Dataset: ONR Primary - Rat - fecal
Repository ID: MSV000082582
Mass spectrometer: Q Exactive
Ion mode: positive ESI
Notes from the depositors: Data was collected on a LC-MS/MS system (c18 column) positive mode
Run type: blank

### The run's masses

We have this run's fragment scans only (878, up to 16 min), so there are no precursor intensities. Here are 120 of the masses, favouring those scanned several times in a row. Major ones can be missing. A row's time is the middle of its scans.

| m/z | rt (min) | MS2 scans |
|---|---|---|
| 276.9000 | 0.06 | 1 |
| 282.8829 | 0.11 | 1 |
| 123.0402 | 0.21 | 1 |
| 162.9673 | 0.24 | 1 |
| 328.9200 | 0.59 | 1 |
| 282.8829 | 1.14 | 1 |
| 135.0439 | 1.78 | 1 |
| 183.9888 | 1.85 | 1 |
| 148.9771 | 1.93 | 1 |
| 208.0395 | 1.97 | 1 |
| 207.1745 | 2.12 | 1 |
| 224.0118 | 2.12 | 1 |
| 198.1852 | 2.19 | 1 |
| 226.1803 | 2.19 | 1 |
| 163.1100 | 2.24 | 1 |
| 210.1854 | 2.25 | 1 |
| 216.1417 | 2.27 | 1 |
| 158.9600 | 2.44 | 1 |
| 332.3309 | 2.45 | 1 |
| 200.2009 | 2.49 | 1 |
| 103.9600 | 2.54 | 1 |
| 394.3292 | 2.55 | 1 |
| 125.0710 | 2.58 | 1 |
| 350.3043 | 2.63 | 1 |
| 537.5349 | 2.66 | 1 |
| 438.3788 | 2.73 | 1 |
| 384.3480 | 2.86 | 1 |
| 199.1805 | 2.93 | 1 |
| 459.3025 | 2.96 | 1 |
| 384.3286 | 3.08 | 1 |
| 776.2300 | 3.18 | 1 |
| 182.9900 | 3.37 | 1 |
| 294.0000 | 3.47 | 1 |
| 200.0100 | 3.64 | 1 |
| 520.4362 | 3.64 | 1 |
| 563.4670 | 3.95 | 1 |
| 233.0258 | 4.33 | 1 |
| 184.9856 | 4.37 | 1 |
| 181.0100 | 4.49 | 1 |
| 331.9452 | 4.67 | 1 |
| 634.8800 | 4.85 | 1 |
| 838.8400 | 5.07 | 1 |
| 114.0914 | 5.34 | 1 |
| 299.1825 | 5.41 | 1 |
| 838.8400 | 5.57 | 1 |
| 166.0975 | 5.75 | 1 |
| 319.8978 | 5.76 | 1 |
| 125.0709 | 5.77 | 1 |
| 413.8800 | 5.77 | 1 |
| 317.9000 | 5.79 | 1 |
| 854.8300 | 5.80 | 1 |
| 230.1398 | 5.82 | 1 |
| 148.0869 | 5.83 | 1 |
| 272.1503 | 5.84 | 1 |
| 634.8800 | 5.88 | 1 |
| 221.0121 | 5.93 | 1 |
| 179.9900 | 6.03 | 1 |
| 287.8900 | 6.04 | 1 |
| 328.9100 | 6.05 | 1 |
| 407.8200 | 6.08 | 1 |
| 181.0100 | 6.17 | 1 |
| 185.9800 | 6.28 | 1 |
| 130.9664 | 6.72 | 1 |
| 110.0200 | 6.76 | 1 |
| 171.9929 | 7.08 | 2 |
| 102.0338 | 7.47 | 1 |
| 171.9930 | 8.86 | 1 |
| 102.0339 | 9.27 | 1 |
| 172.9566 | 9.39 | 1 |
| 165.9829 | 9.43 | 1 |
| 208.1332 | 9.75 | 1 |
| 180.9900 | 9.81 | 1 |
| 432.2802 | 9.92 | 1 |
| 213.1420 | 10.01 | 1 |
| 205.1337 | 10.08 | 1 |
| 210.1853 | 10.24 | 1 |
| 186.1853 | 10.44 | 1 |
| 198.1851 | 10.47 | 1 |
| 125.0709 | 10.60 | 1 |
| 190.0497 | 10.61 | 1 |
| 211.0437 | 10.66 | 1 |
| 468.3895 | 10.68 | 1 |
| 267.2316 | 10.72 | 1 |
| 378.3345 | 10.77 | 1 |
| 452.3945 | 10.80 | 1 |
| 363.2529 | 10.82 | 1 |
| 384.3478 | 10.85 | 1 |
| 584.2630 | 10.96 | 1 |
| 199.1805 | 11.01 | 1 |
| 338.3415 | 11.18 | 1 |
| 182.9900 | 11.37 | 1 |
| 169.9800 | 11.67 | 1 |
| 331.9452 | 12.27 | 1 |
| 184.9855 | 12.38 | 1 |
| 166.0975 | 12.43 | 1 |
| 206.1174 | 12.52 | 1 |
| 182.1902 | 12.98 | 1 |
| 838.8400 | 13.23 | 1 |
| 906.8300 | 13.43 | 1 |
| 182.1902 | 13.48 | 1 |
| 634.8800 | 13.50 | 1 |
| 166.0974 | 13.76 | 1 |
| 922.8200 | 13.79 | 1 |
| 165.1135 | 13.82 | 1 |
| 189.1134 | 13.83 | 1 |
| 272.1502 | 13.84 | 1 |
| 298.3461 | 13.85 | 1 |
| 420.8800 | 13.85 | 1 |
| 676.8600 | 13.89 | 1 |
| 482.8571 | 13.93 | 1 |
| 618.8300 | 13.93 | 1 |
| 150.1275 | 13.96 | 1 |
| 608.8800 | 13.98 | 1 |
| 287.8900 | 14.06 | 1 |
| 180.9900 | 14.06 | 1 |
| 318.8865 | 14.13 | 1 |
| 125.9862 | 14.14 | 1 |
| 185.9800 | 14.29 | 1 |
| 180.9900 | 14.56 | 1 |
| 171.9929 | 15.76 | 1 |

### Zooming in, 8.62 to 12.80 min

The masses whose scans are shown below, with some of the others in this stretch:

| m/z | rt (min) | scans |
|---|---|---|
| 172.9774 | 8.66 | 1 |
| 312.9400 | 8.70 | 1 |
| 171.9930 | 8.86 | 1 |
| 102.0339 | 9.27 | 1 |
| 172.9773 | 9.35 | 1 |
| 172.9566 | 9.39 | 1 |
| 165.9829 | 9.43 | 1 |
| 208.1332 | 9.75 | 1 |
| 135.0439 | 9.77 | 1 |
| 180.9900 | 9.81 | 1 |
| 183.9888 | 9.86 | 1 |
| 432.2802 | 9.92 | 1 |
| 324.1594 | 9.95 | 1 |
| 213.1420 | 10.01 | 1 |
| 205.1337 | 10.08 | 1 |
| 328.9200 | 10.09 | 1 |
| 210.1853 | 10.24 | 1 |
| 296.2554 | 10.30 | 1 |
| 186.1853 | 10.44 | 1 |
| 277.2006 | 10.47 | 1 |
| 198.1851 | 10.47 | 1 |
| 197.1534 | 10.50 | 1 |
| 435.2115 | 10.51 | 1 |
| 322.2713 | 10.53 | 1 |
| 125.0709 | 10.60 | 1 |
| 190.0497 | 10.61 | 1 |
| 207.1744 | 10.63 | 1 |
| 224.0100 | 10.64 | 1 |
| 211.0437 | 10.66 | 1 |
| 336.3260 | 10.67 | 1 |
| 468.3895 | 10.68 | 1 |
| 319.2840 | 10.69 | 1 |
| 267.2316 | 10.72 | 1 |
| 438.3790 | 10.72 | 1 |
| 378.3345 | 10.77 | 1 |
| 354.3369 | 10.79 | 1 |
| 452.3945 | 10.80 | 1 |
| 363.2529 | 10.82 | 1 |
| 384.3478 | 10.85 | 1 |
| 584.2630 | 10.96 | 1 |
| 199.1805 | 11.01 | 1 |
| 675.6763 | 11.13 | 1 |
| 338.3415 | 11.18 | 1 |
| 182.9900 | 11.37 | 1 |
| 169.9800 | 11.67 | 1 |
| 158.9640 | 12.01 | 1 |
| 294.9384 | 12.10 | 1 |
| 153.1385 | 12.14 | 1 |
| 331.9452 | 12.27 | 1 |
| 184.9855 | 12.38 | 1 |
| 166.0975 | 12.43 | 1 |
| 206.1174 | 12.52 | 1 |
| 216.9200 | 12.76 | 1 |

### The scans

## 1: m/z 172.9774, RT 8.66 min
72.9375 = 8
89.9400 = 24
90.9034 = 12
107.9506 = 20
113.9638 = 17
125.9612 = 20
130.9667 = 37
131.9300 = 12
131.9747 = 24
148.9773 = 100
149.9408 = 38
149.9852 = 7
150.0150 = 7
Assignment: Likely inorganic or metal-containing ion. Estimated probability 0.80.

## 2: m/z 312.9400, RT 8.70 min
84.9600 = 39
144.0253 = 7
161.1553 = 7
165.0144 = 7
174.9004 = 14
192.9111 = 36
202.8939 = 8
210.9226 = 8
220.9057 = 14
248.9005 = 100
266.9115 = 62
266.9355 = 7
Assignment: Likely inorganic or metal-containing ion. Estimated probability 0.80.

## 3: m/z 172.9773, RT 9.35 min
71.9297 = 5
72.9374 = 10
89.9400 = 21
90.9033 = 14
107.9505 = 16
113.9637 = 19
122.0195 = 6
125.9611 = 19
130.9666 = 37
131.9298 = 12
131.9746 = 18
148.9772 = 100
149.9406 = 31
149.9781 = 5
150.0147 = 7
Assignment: Likely inorganic or metal-containing ion. Estimated probability 0.80.

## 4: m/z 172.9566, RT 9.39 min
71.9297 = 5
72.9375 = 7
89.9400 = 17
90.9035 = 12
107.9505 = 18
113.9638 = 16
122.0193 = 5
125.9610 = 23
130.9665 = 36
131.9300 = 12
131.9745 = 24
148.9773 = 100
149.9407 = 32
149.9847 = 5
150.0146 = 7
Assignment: Likely inorganic or metal-containing ion. Estimated probability 0.80.

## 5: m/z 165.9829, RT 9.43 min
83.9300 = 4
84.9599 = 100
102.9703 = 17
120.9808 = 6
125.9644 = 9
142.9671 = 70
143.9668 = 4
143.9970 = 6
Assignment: Likely inorganic or metal-containing ion. Estimated probability 0.80.

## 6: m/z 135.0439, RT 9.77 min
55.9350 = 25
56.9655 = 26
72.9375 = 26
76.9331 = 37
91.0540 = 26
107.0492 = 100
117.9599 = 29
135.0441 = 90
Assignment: Ion formula C8H7O2+; adduct and structure open.

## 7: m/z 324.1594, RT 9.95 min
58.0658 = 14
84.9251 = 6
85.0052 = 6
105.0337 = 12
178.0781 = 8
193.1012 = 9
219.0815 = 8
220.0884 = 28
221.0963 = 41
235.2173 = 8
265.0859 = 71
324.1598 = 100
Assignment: Ion formula C20H22NO3+; adduct and structure open. Estimated probability 1.00.
Fragment ions:
  58.0658 = C3H8N+
  105.0337 = C7H5O+
  178.0781 = C14H10+•
  193.1012 = C15H13+
  219.0815 = C16H11O+
  220.0884 = C16H12O+•
  221.0963 = C16H13O+
  265.0859 = C17H13O3+ (loss of C3H9N)
  324.1598 = C20H22NO3+ (precursor)

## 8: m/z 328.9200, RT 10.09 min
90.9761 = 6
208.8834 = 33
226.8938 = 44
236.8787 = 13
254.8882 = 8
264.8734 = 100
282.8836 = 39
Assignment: Likely inorganic or metal-containing ion. Estimated probability 0.80.

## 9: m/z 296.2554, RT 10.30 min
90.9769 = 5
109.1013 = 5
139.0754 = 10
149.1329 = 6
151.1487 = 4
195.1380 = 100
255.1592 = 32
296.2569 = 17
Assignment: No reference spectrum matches. No confident formula.

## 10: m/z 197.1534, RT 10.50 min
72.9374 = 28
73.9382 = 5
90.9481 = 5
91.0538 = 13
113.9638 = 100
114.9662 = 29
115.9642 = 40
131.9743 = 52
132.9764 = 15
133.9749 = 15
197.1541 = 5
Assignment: Likely inorganic or metal-containing ion. Estimated probability 0.80.

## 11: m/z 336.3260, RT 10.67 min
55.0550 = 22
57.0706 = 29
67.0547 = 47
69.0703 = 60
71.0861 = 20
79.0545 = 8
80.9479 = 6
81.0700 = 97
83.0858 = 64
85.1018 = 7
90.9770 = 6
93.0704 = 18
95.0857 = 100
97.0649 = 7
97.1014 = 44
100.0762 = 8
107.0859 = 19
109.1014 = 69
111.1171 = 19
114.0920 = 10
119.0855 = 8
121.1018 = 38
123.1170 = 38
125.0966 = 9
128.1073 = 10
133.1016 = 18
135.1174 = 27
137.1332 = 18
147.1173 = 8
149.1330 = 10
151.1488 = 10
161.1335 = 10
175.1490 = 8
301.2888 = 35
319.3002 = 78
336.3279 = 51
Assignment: Ion formula C22H42NO+; adduct and structure open. Estimated probability 0.99.
Fragment ions:
  55.0550 = C4H7+
  57.0706 = C4H9+
  67.0547 = C5H7+
  69.0703 = C5H9+
  71.0861 = C5H11+
  79.0545 = C6H7+
  81.0700 = C6H9+
  83.0858 = C6H11+
  85.1018 = C6H13+
  93.0704 = C7H9+
  95.0857 = C7H11+
  97.0649 = C6H9O+
  97.1014 = C7H13+
  100.0762 = C5H10NO+
  107.0859 = C8H11+
  109.1014 = C8H13+
  111.1171 = C8H15+
  114.0920 = C6H12NO+
  119.0855 = C9H11+
  121.1018 = C9H13+
  123.1170 = C9H15+
  125.0966 = C8H13O+
  128.1073 = C7H14NO+
  133.1016 = C10H13+
  135.1174 = C10H15+
  137.1332 = C10H17+
  147.1173 = C11H15+
  149.1330 = C11H17+
  151.1488 = C11H19+
  161.1335 = C12H17+
  175.1490 = C13H19+
  301.2888 = C22H37+ (loss of H2O + NH3)
  319.3002 = C22H39O+ (loss of NH3)
  336.3279 = C22H42NO+ (precursor)

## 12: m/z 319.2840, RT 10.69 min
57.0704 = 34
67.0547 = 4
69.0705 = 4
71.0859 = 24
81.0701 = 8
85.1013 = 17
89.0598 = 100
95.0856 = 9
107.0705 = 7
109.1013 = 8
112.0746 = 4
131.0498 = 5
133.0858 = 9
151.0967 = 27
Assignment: Putatively Triethylene Glycol Monododecyl Ether (C18H38O4, [M+H]+): CCCCCCCCCCCCOCCOCCOCCO The spectrum does not place double bonds or branches.
Fragment ions:
  57.0704 = C4H9+
  71.0859 = C5H11+
  85.1013 = C6H13+
  107.0705 = C4H11O3+
  151.0967 = C6H15O4+

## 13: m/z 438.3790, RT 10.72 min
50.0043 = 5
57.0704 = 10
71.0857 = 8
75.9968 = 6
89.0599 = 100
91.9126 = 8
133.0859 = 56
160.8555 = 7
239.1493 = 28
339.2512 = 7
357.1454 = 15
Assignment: Ion C23H52NO6+, likely [M+NH4]+ of C23H48O6; structure open. Estimated probability 0.86.
Fragment ions:
  57.0704 = C4H9+
  71.0857 = C5H11+
  239.1493 = C10H23O6+
Candidates for C23H48O6 [M+NH4]+, with the chance of each:
  2-[2-[2-[2-(2-tridecoxyethoxy)ethoxy]ethoxy]ethoxy]ethanol, CCCCCCCCCCCCCOCCOCCOCCOCCOCCO 13%
  CCCCCCCCCCCC(C)OCCOCCOCCOCCOCCO (in silico) 8%
  CCCCCCCC(CCCCC)OCCOCCOCCOCCOCCO 3%
  something else 76%

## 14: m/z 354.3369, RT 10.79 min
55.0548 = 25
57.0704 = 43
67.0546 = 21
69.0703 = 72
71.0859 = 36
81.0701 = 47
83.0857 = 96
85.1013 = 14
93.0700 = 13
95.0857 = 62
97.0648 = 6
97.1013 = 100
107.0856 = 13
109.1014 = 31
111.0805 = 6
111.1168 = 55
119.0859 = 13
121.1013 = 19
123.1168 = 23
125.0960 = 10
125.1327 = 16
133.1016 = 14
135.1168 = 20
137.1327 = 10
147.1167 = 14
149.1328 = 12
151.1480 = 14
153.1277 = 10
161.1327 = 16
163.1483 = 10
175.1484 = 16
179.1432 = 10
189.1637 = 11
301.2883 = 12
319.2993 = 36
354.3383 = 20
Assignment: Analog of FA 22:1 amide; mass difference +15.9949, +O. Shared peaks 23, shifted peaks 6. So [M+H]+ of C22H43NO2. Likely change: an extra oxygen (hydroxylated or oxidized form). The scaffold is a hypothesis.
Fragment ions:
  55.0548 = C4H7+
  57.0704 = C4H9+
  67.0546 = C5H7+
  69.0703 = C5H9+
  71.0859 = C5H11+
  81.0701 = C6H9+
  83.0857 = C6H11+
  85.1013 = C6H13+
  93.0700 = C7H9+
  95.0857 = C7H11+
  97.0648 = C6H9O+
  97.1013 = C7H13+
  107.0856 = C8H11+
  109.1014 = C8H13+
  111.0805 = C7H11O+
  111.1168 = C8H15+
  121.1013 = C9H13+
  123.1168 = C9H15+
  125.0960 = C8H13O+
  125.1327 = C9H17+
  135.1168 = C10H15+
  137.1327 = C10H17+
  149.1328 = C11H17+
  153.1277 = C10H17O+
  163.1483 = C12H19+
  179.1432 = C12H19O+
  319.2993 = C22H39O+ (loss of H2O + NH3)
  354.3383 = C22H44NO2+ (precursor)

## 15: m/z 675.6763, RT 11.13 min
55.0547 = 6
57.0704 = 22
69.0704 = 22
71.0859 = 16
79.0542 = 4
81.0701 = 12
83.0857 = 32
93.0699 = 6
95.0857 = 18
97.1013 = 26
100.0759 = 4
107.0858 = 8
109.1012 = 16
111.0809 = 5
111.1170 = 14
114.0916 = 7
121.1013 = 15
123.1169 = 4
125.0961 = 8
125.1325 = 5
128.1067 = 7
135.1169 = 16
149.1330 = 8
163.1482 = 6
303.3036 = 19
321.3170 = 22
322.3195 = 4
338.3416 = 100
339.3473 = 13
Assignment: Ion formula C44H87N2O2+; adduct and structure open. Estimated probability 0.99. Class: Fatty Acyls.
Fragment ions:
  55.0547 = C4H7+
  57.0704 = C4H9+
  69.0704 = C5H9+
  71.0859 = C5H11+
  79.0542 = C6H7+
  81.0701 = C6H9+
  83.0857 = C6H11+
  93.0699 = C7H9+
  95.0857 = C7H11+
  97.1013 = C7H13+
  100.0759 = C5H10NO+
  107.0858 = C8H11+
  109.1012 = C8H13+
  111.0809 = C7H11O+
  111.1170 = C8H15+
  114.0916 = C6H12NO+
  121.1013 = C9H13+
  123.1169 = C9H15+
  125.0961 = C8H13O+
  125.1325 = C9H17+
  128.1067 = C7H14NO+
  135.1169 = C10H15+
  149.1330 = C11H17+
  163.1482 = C12H19+
  303.3036 = C22H39+
  321.3170 = C22H41O+
  338.3416 = C22H44NO+

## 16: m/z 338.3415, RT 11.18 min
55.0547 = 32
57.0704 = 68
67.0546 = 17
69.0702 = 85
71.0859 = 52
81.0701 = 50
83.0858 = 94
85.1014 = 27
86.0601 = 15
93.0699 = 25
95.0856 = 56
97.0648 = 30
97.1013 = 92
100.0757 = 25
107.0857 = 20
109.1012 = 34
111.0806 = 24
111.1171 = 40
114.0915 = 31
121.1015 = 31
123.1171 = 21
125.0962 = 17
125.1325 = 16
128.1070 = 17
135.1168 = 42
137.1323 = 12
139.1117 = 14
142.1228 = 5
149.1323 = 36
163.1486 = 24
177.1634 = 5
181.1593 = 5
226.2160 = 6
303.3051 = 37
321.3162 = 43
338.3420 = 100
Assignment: Ion formula C22H44NO+; adduct and structure open. Possibly formed in the source. Estimated probability 1.00.
Fragment ions:
  55.0547 = C4H7+
  57.0704 = C4H9+
  67.0546 = C5H7+
  69.0702 = C5H9+
  71.0859 = C5H11+
  81.0701 = C6H9+
  83.0858 = C6H11+
  85.1014 = C6H13+
  86.0601 = C4H8NO+
  93.0699 = C7H9+
  95.0856 = C7H11+
  97.0648 = C6H9O+
  97.1013 = C7H13+
  100.0757 = C5H10NO+
  107.0857 = C8H11+
  109.1012 = C8H13+
  111.0806 = C7H11O+
  111.1171 = C8H15+
  114.0915 = C6H12NO+
  121.1015 = C9H13+
  123.1171 = C9H15+
  125.0962 = C8H13O+
  125.1325 = C9H17+
  128.1070 = C7H14NO+
  135.1168 = C10H15+
  137.1323 = C10H17+
  139.1117 = C9H15O+
  142.1228 = C8H16NO+
  149.1323 = C11H17+
  163.1486 = C12H19+
  177.1634 = C13H21+
  181.1593 = C12H21O+
  226.2160 = C14H28NO+
  303.3051 = C22H39+ (loss of H2O + NH3)
  321.3162 = C22H41O+ (loss of NH3)
  338.3420 = C22H44NO+ (precursor)

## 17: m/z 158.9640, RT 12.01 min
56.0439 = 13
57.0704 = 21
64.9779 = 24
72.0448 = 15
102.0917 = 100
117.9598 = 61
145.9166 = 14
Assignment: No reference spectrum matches. No confident formula.

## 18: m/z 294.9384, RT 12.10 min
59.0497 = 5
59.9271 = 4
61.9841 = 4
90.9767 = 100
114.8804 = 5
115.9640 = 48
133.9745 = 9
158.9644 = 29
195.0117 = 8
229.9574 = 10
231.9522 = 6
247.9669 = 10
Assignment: Likely salt cluster ion. Estimated probability 0.80.

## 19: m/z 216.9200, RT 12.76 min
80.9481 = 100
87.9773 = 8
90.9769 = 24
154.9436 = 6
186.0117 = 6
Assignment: Likely inorganic or metal-containing ion. Estimated probability 0.65.

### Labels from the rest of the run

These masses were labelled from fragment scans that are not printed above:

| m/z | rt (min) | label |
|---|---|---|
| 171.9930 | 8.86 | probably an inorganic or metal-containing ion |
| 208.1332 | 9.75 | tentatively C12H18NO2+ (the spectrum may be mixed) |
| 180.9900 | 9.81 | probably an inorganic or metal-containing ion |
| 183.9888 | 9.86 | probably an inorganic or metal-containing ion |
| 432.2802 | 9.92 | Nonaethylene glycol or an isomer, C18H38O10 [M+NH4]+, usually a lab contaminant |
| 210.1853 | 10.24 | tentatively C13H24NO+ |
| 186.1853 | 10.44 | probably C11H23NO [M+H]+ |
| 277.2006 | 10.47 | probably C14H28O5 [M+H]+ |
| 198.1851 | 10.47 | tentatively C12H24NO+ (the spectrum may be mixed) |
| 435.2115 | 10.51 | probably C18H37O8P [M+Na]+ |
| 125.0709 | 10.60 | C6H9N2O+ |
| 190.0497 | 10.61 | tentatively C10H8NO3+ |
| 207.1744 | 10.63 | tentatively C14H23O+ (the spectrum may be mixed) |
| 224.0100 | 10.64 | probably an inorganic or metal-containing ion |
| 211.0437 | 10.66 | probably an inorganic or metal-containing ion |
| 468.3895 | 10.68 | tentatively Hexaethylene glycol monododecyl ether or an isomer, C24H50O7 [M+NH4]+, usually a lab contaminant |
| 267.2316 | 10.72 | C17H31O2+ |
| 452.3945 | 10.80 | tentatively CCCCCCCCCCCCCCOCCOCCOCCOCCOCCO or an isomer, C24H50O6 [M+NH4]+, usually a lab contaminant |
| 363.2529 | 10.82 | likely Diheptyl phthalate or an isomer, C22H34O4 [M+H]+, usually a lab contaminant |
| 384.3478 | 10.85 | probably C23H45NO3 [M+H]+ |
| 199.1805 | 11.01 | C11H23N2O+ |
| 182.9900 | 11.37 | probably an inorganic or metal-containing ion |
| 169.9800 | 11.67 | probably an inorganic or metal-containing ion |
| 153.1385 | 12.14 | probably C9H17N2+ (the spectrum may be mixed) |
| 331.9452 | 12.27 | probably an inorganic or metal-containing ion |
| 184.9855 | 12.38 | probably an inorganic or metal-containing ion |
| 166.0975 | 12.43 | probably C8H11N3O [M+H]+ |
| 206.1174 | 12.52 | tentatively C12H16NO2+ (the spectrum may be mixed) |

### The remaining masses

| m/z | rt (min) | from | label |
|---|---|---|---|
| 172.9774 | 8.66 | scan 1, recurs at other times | probably an inorganic or metal-containing ion (perhaps background, or a peak's tail) |
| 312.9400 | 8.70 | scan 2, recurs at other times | probably an inorganic or metal-containing ion (perhaps background, or a peak's tail) |
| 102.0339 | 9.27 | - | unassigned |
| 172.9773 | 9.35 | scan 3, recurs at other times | probably an inorganic or metal-containing ion (perhaps background, or a peak's tail) |
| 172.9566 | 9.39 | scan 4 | probably an inorganic or metal-containing ion |
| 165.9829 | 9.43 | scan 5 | probably an inorganic or metal-containing ion |
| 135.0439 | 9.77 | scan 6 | probably C8H7O2+ |
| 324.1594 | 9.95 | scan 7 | C20H22NO3+ |
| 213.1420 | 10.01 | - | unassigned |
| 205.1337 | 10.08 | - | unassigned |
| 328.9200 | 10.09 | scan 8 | probably an inorganic or metal-containing ion |
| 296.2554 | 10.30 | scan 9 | unassigned |
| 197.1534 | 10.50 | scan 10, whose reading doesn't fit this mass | unassigned |
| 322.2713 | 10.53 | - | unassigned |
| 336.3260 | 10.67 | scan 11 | C22H42NO+ |
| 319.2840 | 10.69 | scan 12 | putatively Triethylene Glycol Monododecyl Ether or an isomer, C18H38O4 [M+H]+, usually a lab contaminant |
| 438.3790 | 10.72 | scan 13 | probably C23H48O6 [M+NH4]+ |
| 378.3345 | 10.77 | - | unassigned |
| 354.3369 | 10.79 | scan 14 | probably C22H43NO2 [M+H]+ |
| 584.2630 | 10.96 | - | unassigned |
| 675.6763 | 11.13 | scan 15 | C44H87N2O2+ |
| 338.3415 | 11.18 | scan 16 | C22H44NO+ |
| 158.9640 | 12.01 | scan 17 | unassigned |
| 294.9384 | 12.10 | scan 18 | probably a salt cluster ion |
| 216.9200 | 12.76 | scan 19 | probably an inorganic or metal-containing ion |